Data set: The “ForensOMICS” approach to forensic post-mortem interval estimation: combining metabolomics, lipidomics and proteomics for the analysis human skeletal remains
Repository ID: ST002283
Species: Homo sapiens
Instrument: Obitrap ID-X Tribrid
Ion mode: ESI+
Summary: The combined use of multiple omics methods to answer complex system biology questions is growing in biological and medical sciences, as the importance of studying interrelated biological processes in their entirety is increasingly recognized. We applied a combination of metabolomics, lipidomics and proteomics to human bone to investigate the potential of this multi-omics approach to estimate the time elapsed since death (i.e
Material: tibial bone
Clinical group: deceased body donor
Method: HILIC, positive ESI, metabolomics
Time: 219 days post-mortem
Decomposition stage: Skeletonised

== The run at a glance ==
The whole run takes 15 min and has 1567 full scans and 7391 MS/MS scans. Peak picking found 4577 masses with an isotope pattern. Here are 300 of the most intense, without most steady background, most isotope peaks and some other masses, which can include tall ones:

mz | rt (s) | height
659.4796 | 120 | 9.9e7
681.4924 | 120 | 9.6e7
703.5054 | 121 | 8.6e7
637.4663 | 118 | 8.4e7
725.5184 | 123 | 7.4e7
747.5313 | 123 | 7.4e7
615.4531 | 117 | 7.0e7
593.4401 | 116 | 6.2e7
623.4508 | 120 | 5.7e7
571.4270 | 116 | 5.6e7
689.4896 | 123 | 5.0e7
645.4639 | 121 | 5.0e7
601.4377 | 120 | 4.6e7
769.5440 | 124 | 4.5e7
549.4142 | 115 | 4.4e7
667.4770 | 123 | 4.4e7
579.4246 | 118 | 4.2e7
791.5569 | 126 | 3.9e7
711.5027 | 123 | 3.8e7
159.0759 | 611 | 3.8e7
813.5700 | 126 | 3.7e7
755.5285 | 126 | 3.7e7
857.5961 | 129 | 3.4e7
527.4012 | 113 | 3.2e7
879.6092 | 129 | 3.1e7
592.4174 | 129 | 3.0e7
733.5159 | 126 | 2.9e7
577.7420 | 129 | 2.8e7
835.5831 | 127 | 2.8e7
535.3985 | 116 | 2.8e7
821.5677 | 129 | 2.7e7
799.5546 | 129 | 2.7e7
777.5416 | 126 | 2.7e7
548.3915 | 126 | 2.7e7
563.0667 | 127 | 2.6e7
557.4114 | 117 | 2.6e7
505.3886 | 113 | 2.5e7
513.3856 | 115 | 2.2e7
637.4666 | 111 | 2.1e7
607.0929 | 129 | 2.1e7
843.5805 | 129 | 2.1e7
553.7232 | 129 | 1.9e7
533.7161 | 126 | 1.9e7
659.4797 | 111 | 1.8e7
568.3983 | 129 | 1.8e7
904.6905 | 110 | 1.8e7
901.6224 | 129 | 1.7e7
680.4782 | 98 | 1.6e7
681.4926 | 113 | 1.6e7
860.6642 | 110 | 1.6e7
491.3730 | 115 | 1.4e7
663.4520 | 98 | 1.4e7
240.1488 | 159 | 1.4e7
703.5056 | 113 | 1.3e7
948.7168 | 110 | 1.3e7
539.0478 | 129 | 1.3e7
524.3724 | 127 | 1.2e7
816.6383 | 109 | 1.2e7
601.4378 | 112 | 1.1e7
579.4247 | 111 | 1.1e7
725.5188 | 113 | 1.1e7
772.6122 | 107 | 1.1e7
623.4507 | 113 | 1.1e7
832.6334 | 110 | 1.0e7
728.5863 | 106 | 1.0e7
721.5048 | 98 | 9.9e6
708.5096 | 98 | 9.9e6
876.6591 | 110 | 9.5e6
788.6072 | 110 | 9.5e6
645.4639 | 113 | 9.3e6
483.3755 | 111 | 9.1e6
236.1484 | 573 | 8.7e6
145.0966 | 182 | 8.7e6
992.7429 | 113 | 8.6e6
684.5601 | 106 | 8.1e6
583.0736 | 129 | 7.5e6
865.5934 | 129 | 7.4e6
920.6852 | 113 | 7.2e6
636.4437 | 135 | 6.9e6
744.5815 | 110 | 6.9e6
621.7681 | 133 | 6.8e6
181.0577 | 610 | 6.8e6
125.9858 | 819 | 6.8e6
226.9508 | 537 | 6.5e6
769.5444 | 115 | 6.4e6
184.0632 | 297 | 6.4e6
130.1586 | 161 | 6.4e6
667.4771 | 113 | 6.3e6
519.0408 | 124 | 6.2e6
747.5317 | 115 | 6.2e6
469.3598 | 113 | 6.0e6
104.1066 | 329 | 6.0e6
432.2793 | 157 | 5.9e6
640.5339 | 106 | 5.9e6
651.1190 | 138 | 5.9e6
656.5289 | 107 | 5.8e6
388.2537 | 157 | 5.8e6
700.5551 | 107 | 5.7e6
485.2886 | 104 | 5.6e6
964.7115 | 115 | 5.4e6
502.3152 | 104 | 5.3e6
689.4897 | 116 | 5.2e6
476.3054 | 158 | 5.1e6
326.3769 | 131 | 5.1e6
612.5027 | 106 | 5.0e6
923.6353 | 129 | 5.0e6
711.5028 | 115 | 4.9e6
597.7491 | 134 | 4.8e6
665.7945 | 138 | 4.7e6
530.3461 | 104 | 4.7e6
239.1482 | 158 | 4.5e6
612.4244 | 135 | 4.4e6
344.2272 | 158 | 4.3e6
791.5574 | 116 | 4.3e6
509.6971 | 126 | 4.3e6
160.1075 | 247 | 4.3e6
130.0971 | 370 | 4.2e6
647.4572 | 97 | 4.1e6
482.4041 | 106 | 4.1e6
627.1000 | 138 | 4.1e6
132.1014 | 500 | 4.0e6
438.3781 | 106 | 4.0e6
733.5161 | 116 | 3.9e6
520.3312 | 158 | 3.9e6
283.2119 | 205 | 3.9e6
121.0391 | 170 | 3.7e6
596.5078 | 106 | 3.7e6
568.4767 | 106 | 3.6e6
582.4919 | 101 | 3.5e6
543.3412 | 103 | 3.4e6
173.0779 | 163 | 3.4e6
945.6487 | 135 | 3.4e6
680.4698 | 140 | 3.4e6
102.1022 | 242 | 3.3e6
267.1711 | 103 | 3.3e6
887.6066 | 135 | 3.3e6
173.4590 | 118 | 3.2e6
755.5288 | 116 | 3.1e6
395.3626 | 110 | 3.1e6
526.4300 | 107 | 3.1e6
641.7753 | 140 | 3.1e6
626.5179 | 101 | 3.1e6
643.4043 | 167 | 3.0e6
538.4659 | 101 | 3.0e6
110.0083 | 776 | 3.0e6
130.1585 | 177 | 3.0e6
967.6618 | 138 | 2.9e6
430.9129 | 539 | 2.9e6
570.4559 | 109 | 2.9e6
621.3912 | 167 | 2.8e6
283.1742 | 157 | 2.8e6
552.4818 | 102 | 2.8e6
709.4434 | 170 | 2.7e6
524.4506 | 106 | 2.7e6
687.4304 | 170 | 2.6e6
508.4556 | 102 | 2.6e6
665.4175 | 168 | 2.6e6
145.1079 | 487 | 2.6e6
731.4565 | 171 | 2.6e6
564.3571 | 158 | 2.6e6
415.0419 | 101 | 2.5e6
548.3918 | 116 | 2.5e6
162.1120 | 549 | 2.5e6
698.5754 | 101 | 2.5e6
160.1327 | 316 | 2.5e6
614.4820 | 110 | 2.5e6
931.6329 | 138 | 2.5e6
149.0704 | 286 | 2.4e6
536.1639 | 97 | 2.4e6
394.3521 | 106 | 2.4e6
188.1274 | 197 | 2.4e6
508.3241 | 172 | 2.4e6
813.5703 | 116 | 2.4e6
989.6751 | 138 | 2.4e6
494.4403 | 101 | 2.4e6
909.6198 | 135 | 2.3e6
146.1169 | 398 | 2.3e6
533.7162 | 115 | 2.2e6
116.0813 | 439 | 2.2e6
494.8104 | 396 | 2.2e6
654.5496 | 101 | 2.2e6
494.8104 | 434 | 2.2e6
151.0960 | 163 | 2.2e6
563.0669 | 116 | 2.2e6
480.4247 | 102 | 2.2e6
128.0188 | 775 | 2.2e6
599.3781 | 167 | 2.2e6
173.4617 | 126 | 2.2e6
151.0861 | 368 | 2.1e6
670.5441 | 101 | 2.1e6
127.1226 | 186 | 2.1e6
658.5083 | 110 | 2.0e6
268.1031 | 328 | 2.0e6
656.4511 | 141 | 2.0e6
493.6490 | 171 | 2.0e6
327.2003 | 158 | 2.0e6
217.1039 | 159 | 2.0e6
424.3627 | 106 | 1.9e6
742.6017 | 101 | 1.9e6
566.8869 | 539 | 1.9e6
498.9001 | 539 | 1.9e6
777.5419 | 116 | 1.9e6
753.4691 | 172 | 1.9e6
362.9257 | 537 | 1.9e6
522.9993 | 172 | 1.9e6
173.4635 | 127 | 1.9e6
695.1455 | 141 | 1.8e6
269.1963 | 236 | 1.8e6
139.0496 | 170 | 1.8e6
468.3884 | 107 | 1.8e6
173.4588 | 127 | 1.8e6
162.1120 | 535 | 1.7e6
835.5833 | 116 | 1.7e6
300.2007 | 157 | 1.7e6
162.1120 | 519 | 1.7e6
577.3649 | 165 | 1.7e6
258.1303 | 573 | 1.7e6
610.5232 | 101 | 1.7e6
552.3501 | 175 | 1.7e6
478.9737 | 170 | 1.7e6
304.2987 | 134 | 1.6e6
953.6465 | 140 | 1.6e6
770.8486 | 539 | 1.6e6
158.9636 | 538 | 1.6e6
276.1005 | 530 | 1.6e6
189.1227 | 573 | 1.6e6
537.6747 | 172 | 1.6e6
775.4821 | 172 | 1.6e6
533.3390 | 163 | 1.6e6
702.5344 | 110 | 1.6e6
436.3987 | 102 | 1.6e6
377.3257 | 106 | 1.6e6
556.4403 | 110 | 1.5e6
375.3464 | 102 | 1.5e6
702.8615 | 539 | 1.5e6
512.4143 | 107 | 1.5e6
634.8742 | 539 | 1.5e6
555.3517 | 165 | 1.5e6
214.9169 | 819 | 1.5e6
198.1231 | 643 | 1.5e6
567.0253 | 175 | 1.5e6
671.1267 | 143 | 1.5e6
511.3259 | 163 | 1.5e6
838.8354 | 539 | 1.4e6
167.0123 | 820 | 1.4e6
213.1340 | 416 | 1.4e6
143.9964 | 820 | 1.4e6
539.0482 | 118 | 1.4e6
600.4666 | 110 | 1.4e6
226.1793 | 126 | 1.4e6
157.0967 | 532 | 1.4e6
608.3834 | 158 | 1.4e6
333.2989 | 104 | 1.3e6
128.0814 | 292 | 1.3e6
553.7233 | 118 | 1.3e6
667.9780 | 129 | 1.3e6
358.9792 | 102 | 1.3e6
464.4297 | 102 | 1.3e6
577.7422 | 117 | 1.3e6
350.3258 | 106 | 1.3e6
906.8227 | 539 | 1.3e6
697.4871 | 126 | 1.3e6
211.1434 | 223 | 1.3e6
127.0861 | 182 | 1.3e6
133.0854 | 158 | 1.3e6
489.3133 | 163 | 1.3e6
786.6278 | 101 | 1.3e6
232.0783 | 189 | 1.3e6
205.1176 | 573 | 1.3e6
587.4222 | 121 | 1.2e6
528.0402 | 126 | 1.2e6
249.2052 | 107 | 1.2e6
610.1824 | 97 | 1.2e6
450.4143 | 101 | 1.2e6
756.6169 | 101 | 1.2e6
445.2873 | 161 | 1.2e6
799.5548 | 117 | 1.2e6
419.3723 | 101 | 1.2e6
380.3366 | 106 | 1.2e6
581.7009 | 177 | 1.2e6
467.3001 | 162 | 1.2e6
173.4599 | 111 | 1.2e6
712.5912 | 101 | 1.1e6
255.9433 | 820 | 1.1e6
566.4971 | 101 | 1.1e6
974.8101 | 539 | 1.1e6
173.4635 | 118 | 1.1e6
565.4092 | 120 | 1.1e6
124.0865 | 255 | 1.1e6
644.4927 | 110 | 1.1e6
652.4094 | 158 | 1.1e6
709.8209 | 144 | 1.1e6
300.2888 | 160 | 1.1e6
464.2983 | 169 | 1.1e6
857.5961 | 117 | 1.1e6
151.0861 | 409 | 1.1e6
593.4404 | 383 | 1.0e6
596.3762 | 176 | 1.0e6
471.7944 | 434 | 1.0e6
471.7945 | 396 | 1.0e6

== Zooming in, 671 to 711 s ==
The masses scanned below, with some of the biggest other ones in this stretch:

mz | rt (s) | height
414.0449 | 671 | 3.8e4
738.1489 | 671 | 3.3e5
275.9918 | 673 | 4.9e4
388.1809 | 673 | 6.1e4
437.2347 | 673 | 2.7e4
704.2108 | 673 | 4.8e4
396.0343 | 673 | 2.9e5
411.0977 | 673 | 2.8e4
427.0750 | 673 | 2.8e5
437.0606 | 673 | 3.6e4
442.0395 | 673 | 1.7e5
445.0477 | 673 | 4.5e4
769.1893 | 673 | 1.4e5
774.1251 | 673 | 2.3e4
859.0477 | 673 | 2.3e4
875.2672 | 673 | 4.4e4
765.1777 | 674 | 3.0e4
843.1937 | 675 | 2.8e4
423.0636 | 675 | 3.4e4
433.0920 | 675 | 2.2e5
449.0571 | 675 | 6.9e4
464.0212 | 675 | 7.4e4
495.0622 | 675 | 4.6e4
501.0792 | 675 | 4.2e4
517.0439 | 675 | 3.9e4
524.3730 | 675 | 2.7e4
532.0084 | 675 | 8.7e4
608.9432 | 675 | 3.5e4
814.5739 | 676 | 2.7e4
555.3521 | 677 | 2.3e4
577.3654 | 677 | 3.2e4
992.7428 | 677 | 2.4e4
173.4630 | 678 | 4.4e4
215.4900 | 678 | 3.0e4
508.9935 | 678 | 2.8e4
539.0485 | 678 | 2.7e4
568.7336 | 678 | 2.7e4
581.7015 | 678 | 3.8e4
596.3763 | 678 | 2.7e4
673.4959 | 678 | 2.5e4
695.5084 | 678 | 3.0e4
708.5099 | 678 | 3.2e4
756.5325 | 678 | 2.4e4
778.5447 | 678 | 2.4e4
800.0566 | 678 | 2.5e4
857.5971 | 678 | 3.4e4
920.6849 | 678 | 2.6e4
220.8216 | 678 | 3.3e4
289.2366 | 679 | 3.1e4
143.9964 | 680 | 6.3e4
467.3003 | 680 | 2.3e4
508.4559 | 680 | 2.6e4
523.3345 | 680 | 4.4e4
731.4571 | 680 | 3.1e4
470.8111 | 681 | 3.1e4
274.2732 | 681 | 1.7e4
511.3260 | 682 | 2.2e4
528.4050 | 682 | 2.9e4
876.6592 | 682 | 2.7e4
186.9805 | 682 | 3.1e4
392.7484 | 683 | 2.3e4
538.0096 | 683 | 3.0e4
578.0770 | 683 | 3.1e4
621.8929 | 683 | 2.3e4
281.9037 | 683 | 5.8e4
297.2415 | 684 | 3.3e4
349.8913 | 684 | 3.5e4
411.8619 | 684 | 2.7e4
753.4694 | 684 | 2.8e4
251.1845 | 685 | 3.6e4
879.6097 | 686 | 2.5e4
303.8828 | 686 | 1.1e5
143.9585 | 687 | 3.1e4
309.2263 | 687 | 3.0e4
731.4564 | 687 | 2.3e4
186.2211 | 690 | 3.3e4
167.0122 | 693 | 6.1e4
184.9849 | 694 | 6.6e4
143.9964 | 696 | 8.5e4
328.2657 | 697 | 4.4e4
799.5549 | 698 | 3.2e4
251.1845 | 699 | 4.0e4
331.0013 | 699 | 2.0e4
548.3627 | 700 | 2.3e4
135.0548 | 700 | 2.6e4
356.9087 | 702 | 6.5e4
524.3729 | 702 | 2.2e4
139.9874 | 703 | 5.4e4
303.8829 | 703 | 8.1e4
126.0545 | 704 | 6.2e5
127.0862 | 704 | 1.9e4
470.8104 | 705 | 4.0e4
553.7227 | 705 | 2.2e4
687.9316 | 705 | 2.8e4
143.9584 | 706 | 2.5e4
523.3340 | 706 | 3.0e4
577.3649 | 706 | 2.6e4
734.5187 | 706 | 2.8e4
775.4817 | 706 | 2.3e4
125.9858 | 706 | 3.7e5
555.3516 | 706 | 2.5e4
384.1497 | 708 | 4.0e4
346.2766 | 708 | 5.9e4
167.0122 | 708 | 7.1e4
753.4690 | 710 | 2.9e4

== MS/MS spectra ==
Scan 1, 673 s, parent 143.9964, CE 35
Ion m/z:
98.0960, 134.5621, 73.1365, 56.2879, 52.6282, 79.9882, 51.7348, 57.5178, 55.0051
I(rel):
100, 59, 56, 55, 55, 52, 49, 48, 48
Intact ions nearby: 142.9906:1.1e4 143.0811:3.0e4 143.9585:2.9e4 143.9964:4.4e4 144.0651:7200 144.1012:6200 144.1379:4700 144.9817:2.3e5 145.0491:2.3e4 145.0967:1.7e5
Likely inorganic or metal-containing ion. This scan alone may not settle the call. The spectrum may be mixed.

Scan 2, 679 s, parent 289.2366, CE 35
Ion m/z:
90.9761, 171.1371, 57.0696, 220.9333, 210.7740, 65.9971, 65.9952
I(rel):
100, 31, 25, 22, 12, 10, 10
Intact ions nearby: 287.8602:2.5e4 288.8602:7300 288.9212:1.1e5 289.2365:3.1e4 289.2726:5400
Ion C16H33O4+, likely [M+H]+ of C16H32O4; structure open. Much of the strong signal is not assigned to this ion. The spectrum may be mixed.

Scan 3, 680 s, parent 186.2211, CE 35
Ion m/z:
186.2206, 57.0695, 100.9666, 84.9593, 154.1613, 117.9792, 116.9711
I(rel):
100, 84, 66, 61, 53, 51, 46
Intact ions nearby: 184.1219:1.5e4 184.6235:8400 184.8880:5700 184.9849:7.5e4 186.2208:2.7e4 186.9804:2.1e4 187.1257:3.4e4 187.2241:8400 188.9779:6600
Composition C12H28N+; not identified further. Much of the strong signal is not assigned to this ion.

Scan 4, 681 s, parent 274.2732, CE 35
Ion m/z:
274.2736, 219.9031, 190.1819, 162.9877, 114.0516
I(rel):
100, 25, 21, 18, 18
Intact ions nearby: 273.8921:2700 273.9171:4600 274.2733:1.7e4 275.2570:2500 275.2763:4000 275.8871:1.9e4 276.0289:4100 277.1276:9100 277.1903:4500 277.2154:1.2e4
Tentative composition C16H36NO2+.

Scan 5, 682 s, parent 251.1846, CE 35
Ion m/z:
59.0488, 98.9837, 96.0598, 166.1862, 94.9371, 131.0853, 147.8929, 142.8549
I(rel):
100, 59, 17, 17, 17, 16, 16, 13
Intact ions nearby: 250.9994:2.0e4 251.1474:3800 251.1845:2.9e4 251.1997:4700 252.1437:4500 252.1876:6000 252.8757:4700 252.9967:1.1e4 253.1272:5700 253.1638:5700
Composition C12H27O5+; not identified further. This scan alone may not settle the call. Much of the strong signal is not assigned to this ion. The spectrum may be mixed.

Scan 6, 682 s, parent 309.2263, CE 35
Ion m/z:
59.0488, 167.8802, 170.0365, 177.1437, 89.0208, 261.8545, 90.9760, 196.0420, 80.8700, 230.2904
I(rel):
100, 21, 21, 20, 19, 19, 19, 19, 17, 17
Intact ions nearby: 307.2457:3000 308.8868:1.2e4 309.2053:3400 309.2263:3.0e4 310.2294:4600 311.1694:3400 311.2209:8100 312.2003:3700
Tentative composition C15H33O6+. This scan alone may not settle the call. Much of the strong signal is not assigned to this ion.

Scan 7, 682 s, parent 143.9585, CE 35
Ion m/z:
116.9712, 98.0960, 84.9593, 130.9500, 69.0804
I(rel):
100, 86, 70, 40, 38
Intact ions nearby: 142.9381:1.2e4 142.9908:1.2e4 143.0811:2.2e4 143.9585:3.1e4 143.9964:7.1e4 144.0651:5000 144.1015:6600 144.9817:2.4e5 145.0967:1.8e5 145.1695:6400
Likely inorganic or metal-containing ion. The spectrum may be mixed.

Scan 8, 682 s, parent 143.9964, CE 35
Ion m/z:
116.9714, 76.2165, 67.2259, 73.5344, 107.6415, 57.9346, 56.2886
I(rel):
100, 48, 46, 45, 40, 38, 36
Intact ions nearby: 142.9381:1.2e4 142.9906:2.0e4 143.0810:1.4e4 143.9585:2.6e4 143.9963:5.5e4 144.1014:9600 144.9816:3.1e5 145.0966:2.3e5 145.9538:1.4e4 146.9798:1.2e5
Likely inorganic or metal-containing ion. This scan alone may not settle the call.

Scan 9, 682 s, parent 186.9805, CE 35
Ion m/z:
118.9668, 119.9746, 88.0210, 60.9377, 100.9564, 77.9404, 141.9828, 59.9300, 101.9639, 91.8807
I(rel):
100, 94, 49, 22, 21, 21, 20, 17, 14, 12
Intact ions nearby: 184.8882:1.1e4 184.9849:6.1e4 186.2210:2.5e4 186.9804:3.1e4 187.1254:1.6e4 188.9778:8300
Likely inorganic or metal-containing ion.

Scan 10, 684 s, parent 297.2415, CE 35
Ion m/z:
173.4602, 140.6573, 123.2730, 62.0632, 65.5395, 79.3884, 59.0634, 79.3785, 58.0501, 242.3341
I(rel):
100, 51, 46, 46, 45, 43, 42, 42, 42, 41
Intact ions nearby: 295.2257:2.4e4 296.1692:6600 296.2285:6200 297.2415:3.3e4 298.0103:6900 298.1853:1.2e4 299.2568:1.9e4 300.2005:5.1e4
Tentative composition C18H33O3+. Much of the strong signal is not assigned to this ion.

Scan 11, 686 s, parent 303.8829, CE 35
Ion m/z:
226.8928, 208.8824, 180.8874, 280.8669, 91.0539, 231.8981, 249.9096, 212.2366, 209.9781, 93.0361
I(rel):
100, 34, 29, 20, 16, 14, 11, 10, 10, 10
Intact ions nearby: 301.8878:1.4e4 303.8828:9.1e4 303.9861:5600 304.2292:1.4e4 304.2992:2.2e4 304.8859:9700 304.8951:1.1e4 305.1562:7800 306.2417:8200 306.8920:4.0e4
Likely inorganic or metal-containing ion.

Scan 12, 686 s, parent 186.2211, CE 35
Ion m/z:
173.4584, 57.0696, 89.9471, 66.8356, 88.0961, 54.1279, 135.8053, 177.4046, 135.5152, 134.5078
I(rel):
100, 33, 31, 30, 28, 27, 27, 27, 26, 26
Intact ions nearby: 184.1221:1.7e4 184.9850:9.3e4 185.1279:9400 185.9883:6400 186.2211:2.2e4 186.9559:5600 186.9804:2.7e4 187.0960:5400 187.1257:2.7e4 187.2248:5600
Composition C12H28N+; not identified further. Much of the strong signal is not assigned to this ion.

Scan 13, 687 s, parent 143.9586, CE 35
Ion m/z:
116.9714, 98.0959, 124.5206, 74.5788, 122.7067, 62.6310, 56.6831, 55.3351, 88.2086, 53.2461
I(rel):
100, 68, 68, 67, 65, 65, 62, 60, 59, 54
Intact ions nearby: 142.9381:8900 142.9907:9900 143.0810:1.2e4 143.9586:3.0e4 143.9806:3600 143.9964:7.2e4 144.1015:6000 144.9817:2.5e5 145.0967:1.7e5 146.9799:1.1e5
Likely inorganic or metal-containing ion. This scan alone may not settle the call. The spectrum may be mixed.

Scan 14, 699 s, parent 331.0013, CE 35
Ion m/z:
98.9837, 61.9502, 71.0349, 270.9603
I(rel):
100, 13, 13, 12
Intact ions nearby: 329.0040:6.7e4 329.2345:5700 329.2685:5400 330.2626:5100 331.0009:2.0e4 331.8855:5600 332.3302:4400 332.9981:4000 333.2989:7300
Likely inorganic or metal-containing ion.

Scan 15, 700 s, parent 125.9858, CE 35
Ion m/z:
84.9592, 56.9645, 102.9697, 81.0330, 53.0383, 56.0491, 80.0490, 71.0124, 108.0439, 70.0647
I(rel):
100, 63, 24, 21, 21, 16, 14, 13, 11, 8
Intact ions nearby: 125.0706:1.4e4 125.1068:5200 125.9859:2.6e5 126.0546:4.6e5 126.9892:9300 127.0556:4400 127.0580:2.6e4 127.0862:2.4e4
Probably not a sample metabolite as such: calcium adduct ion, CaC3H4NO2+. The spectrum may be mixed.

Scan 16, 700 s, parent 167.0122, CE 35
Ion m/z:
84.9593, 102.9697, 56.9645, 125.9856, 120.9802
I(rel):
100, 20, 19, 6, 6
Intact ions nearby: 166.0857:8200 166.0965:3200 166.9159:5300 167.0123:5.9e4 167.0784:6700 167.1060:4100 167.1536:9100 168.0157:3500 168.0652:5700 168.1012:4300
Likely inorganic or metal-containing ion.

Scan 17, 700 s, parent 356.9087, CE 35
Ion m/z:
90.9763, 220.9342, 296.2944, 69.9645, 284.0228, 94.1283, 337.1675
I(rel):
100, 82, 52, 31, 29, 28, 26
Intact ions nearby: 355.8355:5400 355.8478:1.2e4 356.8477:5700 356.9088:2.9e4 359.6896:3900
Likely inorganic or metal-containing ion. This scan alone may not settle the call.

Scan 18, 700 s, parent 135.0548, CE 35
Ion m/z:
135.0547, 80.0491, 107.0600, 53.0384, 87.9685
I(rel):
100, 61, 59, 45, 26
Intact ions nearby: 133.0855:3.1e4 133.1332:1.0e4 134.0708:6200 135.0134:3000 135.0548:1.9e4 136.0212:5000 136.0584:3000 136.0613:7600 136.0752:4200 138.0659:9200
Ion C7H7N2O+, likely [M+H]+ of C7H6N2O; structure open.
Peak assignments:
  135.0547 precursor
  107.0600 C6H7N2+ (CO lost)
  80.0491 C5H6N+ (C2HNO lost)
  53.0384 C4H5+ (C3H2N2O lost)
Candidates, with the chance of each:
  5H-pyrazolo[1,5-a]pyridin-4-one, O=C1CC=Cn2nccc21 as [M+H]+, p=10%
  3,5-diaminobenzoic acid, Nc1cc(N)cc(C(=O)O)c1 as [M+H-H2O]+, p=6%
  2-(4-formyl-1H-pyrrol-2-yl)acetonitrile, N#CCc1cc(C=O)c[nH]1 as [M+H]+, p=4%
  something else, p=80%

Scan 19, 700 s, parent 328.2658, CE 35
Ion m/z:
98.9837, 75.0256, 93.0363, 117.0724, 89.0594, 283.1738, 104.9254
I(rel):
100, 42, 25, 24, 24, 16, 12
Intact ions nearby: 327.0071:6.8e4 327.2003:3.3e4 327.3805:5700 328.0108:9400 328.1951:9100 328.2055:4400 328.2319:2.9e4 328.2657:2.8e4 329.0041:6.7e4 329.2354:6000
Tentative composition C19H38NOS+. Another ion of the same compound would help confirm this. Much of the strong signal is not assigned to this ion. The spectrum may be mixed.

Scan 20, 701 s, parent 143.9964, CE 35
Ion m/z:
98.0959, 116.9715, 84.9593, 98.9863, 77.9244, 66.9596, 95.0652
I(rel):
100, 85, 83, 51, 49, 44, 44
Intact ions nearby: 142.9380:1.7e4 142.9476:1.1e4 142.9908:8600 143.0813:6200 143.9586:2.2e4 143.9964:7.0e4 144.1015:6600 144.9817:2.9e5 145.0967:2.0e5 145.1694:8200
Likely inorganic or metal-containing ion.

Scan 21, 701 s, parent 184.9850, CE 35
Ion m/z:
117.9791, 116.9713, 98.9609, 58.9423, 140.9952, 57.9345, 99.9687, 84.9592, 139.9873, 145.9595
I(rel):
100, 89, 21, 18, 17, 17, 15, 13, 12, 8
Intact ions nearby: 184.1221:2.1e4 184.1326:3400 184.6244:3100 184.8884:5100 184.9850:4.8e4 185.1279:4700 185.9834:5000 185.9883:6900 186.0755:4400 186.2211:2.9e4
Likely inorganic or metal-containing ion.

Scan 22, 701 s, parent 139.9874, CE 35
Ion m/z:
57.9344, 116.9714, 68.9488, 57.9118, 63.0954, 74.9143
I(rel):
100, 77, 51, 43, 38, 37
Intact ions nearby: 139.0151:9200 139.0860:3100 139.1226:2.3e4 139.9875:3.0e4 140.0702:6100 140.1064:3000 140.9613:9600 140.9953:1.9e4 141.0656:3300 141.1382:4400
Likely inorganic or metal-containing ion.

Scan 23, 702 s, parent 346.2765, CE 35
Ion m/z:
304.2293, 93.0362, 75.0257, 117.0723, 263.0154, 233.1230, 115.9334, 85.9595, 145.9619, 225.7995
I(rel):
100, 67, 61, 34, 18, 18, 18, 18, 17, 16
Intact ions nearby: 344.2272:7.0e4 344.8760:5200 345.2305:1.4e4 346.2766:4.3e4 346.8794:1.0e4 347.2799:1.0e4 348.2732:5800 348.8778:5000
Tentative composition C19H40NO2S+. This scan alone may not settle the call.
Peak assignments:
  304.2293 C16H34NO2S+ (C3H6 lost)
  117.0723 C6H13S+
  93.0362 C3H9OS+
  75.0257 C3H7S+

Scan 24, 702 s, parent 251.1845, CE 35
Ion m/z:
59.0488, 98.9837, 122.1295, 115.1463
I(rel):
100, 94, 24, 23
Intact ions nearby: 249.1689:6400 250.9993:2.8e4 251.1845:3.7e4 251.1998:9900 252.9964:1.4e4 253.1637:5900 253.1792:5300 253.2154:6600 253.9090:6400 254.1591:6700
Tentative composition C12H27O5+. Much of the strong signal is not assigned to this ion. The spectrum may be mixed.

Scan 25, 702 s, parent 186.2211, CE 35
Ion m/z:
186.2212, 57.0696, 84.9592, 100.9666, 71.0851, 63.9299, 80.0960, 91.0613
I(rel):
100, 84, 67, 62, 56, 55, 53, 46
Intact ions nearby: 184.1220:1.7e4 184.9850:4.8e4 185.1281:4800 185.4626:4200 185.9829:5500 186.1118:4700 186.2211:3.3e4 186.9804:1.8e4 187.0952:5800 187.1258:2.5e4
Composition C12H28N+; not identified further. Much of the strong signal is not assigned to this ion.

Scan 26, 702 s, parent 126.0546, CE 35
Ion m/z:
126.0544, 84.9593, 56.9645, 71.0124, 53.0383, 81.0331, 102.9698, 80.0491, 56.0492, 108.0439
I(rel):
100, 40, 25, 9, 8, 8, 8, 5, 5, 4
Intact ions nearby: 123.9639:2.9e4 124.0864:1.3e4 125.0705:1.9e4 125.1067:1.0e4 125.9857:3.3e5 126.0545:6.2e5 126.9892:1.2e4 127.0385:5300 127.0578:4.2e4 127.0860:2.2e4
Ion C6H8NO2+, likely [M+H]+ of C6H7NO2; structure open.

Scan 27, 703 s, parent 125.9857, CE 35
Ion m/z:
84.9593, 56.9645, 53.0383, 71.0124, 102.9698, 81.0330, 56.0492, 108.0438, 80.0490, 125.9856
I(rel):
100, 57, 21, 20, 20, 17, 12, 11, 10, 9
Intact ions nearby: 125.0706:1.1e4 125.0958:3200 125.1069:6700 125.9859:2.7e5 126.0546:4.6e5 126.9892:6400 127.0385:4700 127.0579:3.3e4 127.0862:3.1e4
Probably not a sample metabolite as such: calcium adduct ion, CaC3H4NO2+. The spectrum may be mixed.

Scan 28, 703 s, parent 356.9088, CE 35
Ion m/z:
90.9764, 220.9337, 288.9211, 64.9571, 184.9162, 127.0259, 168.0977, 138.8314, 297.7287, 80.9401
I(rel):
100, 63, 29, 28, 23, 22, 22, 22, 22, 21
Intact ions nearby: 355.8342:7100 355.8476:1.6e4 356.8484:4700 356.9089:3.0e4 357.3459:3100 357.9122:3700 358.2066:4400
Likely inorganic or metal-containing ion.

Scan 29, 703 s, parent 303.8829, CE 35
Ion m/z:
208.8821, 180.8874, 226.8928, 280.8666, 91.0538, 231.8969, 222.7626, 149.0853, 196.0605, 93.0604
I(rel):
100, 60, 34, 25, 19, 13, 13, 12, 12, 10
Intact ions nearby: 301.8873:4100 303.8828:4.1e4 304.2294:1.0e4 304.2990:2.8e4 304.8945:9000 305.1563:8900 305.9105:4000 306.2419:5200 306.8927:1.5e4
Likely inorganic or metal-containing ion.

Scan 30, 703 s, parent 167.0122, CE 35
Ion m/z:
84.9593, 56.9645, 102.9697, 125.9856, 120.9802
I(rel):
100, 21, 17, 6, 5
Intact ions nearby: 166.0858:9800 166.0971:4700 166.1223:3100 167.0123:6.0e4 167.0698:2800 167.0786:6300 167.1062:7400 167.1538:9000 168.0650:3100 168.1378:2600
Probably not a sample metabolite as such: calcium adduct ion, CaC5H7N2O2+.

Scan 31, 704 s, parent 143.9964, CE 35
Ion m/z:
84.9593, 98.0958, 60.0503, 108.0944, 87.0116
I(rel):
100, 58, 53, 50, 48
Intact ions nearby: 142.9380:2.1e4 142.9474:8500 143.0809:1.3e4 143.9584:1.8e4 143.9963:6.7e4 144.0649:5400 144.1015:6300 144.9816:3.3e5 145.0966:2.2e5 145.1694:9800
Likely inorganic or metal-containing ion. This scan alone may not settle the call.

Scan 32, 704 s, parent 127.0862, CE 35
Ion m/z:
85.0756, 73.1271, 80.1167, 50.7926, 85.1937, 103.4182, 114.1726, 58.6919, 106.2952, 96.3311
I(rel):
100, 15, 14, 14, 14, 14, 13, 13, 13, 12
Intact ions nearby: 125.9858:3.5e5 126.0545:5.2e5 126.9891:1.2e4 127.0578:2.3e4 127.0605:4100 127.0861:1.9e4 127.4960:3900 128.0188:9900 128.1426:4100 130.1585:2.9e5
Composition C6H11N2O+; not identified further. This scan alone may not settle the call. The spectrum may be mixed.

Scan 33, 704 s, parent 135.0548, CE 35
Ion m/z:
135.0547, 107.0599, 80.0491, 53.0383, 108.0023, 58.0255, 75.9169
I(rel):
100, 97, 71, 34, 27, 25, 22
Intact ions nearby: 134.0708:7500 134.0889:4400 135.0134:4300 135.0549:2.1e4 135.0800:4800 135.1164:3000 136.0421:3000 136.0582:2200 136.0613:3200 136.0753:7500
Ion C7H7N2O+, likely [M+H]+ of C7H6N2O; structure open.
Peak assignments:
  135.0547 precursor
  107.0599 C6H7N2+ (CO lost)
  80.0491 C5H6N+ (C2HNO lost)
  53.0383 C4H5+ (C3H2N2O lost)

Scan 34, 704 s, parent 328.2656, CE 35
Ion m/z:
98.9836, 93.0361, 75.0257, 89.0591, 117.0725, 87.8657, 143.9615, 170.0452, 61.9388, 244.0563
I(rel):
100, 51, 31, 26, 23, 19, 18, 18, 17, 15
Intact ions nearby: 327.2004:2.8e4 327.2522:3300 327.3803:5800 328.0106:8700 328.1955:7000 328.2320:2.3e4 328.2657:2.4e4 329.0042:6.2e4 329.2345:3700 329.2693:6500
Tentative composition C19H38NOS+. Another ion of the same compound would help confirm this. Much of the strong signal is not assigned to this ion. The spectrum may be mixed.

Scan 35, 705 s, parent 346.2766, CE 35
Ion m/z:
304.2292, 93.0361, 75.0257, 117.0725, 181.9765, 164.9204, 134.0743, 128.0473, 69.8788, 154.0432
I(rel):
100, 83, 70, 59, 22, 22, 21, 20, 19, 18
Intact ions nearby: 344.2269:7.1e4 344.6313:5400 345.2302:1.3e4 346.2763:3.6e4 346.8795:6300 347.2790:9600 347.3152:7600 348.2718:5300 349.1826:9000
Tentative composition C19H40NO2S+. This scan alone may not settle the call.
Peak assignments:
  304.2292 C16H34NO2S+ (C3H6 lost)
  117.0725 C6H13S+
  93.0361 C3H9OS+
  75.0257 C3H7S+

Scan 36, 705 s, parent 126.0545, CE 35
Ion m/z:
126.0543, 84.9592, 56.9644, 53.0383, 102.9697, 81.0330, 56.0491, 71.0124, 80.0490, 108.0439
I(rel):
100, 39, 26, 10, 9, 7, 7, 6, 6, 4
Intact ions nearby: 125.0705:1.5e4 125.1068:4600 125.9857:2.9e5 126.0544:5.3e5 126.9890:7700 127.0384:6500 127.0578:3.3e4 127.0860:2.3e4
Ion C6H8NO2+, likely [M+H]+ of C6H7NO2; structure open.

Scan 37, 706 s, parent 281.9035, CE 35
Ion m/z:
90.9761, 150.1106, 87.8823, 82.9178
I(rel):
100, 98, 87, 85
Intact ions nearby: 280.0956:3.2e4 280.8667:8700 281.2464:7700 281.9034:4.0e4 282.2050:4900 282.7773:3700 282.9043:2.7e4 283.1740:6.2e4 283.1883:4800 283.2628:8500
Likely inorganic or metal-containing ion.

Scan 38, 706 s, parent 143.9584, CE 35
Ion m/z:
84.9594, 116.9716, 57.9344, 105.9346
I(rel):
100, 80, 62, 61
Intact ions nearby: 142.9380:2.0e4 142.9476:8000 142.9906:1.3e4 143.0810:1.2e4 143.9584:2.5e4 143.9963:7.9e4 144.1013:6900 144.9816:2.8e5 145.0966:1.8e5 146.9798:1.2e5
Likely inorganic or metal-containing ion. The spectrum may be mixed.

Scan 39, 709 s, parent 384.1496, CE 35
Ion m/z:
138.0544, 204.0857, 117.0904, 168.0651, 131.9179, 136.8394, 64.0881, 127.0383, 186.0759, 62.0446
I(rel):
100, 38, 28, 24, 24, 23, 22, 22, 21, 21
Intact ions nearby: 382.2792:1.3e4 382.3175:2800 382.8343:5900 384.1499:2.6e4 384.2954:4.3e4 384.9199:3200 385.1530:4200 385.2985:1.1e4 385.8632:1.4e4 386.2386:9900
[M+H]+ of C14H25NO11; a weak lead is Glycan Lacto-N-biose, CC(=O)NC1C(O)OC(CO)C(O)C1OC1OC(CO)C(O)C(O)C1O or something close to it. Likely class: Organooxygen compounds. The spectrum may be mixed.
Peak assignments:
  204.0857 C8H14NO5+
  186.0759 C8H12NO4+
  168.0651 C8H10NO3+
  138.0544 C7H8NO2+
  127.0383 C6H7O3+
  117.0904 C6H13O2+
Candidates for C14H25NO11 [M+H]+, with the chance of each:
  Glycan Lacto-N-biose, CC(=O)NC1C(O)OC(CO)C(O)C1OC1OC(CO)C(O)C(O)C1O, p=43%
  Gal.beta.1-4GlcNAc, CC(=O)NC1C(O)OC(CO)C(OC2OC(CO)C(O)C(O)C2O)C1O, p=11%
  beta-GalNAc-(1->4)-Gal, CC(=O)NC1C(OC2C(CO)OC(O)C(O)C2O)OC(CO)C(O)C1O, p=7%
  GlcNAcbeta1-3Galbeta, CC(=O)NC1C(OC2C(O)C(O)OC(CO)C2O)OC(CO)C(O)C1O, p=6%
  beta-Galp-(1->6)-GlcNAcp, CC(=O)NC1C(O)OC(COC2OC(CO)C(O)C(O)C2O)C(O)C1O, p=4%
  something else, p=29%

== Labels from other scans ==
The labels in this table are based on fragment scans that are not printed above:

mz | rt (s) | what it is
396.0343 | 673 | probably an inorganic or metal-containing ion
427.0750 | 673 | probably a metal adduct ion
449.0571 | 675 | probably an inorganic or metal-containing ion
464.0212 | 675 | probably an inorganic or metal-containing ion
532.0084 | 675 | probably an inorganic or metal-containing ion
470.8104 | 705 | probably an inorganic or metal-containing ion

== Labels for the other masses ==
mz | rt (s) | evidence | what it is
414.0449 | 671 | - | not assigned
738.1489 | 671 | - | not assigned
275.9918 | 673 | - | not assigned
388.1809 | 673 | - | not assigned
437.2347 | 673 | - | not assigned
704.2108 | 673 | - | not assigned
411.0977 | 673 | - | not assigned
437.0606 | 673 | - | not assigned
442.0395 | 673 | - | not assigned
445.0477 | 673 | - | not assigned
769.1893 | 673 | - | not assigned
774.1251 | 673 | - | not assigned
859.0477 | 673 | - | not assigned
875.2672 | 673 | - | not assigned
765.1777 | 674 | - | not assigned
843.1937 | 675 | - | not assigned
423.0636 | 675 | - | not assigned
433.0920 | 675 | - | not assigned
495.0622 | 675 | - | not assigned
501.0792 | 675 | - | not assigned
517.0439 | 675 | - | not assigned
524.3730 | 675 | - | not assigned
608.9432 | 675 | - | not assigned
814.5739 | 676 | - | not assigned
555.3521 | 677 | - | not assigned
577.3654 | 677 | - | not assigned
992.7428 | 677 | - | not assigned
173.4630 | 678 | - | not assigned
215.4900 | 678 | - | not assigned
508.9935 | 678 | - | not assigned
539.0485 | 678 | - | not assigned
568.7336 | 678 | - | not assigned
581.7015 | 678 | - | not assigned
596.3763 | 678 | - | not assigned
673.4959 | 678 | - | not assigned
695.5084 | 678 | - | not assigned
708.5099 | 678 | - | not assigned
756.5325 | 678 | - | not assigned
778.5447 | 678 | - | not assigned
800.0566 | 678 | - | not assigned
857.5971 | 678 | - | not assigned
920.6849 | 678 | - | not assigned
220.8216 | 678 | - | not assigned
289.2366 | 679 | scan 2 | probably C16H32O4 [M+H]+ (the spectrum may be mixed)
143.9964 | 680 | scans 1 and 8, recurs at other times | probably an inorganic or metal-containing ion (perhaps background, or a peak's tail)
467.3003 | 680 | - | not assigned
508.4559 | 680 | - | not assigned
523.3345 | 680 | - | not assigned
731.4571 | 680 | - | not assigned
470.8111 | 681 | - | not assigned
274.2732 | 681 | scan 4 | tentatively C16H36NO2+
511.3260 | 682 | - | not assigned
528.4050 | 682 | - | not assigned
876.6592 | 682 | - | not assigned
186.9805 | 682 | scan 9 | probably an inorganic or metal-containing ion
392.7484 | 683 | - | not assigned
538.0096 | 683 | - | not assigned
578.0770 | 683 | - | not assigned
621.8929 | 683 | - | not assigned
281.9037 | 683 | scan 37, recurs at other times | probably an inorganic or metal-containing ion (perhaps background, or a peak's tail)
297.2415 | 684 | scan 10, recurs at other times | tentatively C18H33O3+ (the spectrum may be mixed) (perhaps background, or a peak's tail)
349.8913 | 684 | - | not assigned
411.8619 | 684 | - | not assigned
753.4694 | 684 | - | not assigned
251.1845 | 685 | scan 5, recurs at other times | probably C12H27O5+ (the spectrum may be mixed) (perhaps background, or a peak's tail)
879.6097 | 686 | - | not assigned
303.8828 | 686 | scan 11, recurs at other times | probably an inorganic or metal-containing ion (perhaps background, or a peak's tail)
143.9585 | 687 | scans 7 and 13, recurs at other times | probably an inorganic or metal-containing ion (perhaps background, or a peak's tail)
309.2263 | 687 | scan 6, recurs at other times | tentatively C15H33O6+ (the spectrum may be mixed) (perhaps background, or a peak's tail)
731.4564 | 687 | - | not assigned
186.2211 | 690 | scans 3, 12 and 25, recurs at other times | probably C12H28N+ (the spectrum may be mixed) (perhaps background, or a peak's tail)
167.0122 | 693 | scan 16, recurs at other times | probably an inorganic or metal-containing ion (perhaps background, or a peak's tail)
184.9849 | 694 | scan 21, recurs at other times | probably an inorganic or metal-containing ion (perhaps background, or a peak's tail)
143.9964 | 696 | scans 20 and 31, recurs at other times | probably an inorganic or metal-containing ion (perhaps background, or a peak's tail)
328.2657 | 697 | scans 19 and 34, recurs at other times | tentatively C19H38NOS+ (the spectrum may be mixed) (perhaps background, or a peak's tail)
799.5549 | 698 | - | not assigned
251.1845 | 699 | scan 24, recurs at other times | tentatively C12H27O5+ (the spectrum may be mixed) (perhaps background, or a peak's tail)
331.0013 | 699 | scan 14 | probably an inorganic or metal-containing ion
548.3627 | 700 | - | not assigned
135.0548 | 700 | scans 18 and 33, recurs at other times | probably C7H6N2O [M+H]+ (perhaps background, or a peak's tail)
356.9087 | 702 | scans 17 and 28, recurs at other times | probably an inorganic or metal-containing ion (perhaps background, or a peak's tail)
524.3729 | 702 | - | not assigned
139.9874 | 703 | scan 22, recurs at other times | probably an inorganic or metal-containing ion (perhaps background, or a peak's tail)
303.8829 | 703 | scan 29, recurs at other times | probably an inorganic or metal-containing ion (perhaps background, or a peak's tail)
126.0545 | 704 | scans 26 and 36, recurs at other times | probably C6H7NO2 [M+H]+ (perhaps background, or a peak's tail)
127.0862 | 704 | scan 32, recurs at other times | probably C6H11N2O+ (the spectrum may be mixed) (perhaps background, or a peak's tail)
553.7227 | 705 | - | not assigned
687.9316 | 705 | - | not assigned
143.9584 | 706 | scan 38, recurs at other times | probably an inorganic or metal-containing ion (perhaps background, or a peak's tail)
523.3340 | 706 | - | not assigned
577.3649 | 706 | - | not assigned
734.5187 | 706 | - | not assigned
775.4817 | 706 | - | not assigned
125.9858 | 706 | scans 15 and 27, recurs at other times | probably a calcium adduct ion (perhaps background, or a peak's tail)
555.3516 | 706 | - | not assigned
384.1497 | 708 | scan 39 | tentatively Glycan Lacto-N-biose or an isomer, C14H25NO11 [M+H]+ (the spectrum may be mixed)
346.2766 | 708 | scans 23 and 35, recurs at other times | tentatively C19H40NO2S+ (perhaps background, or a peak's tail)
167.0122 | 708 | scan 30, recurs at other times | probably a calcium adduct ion (perhaps background, or a peak's tail)
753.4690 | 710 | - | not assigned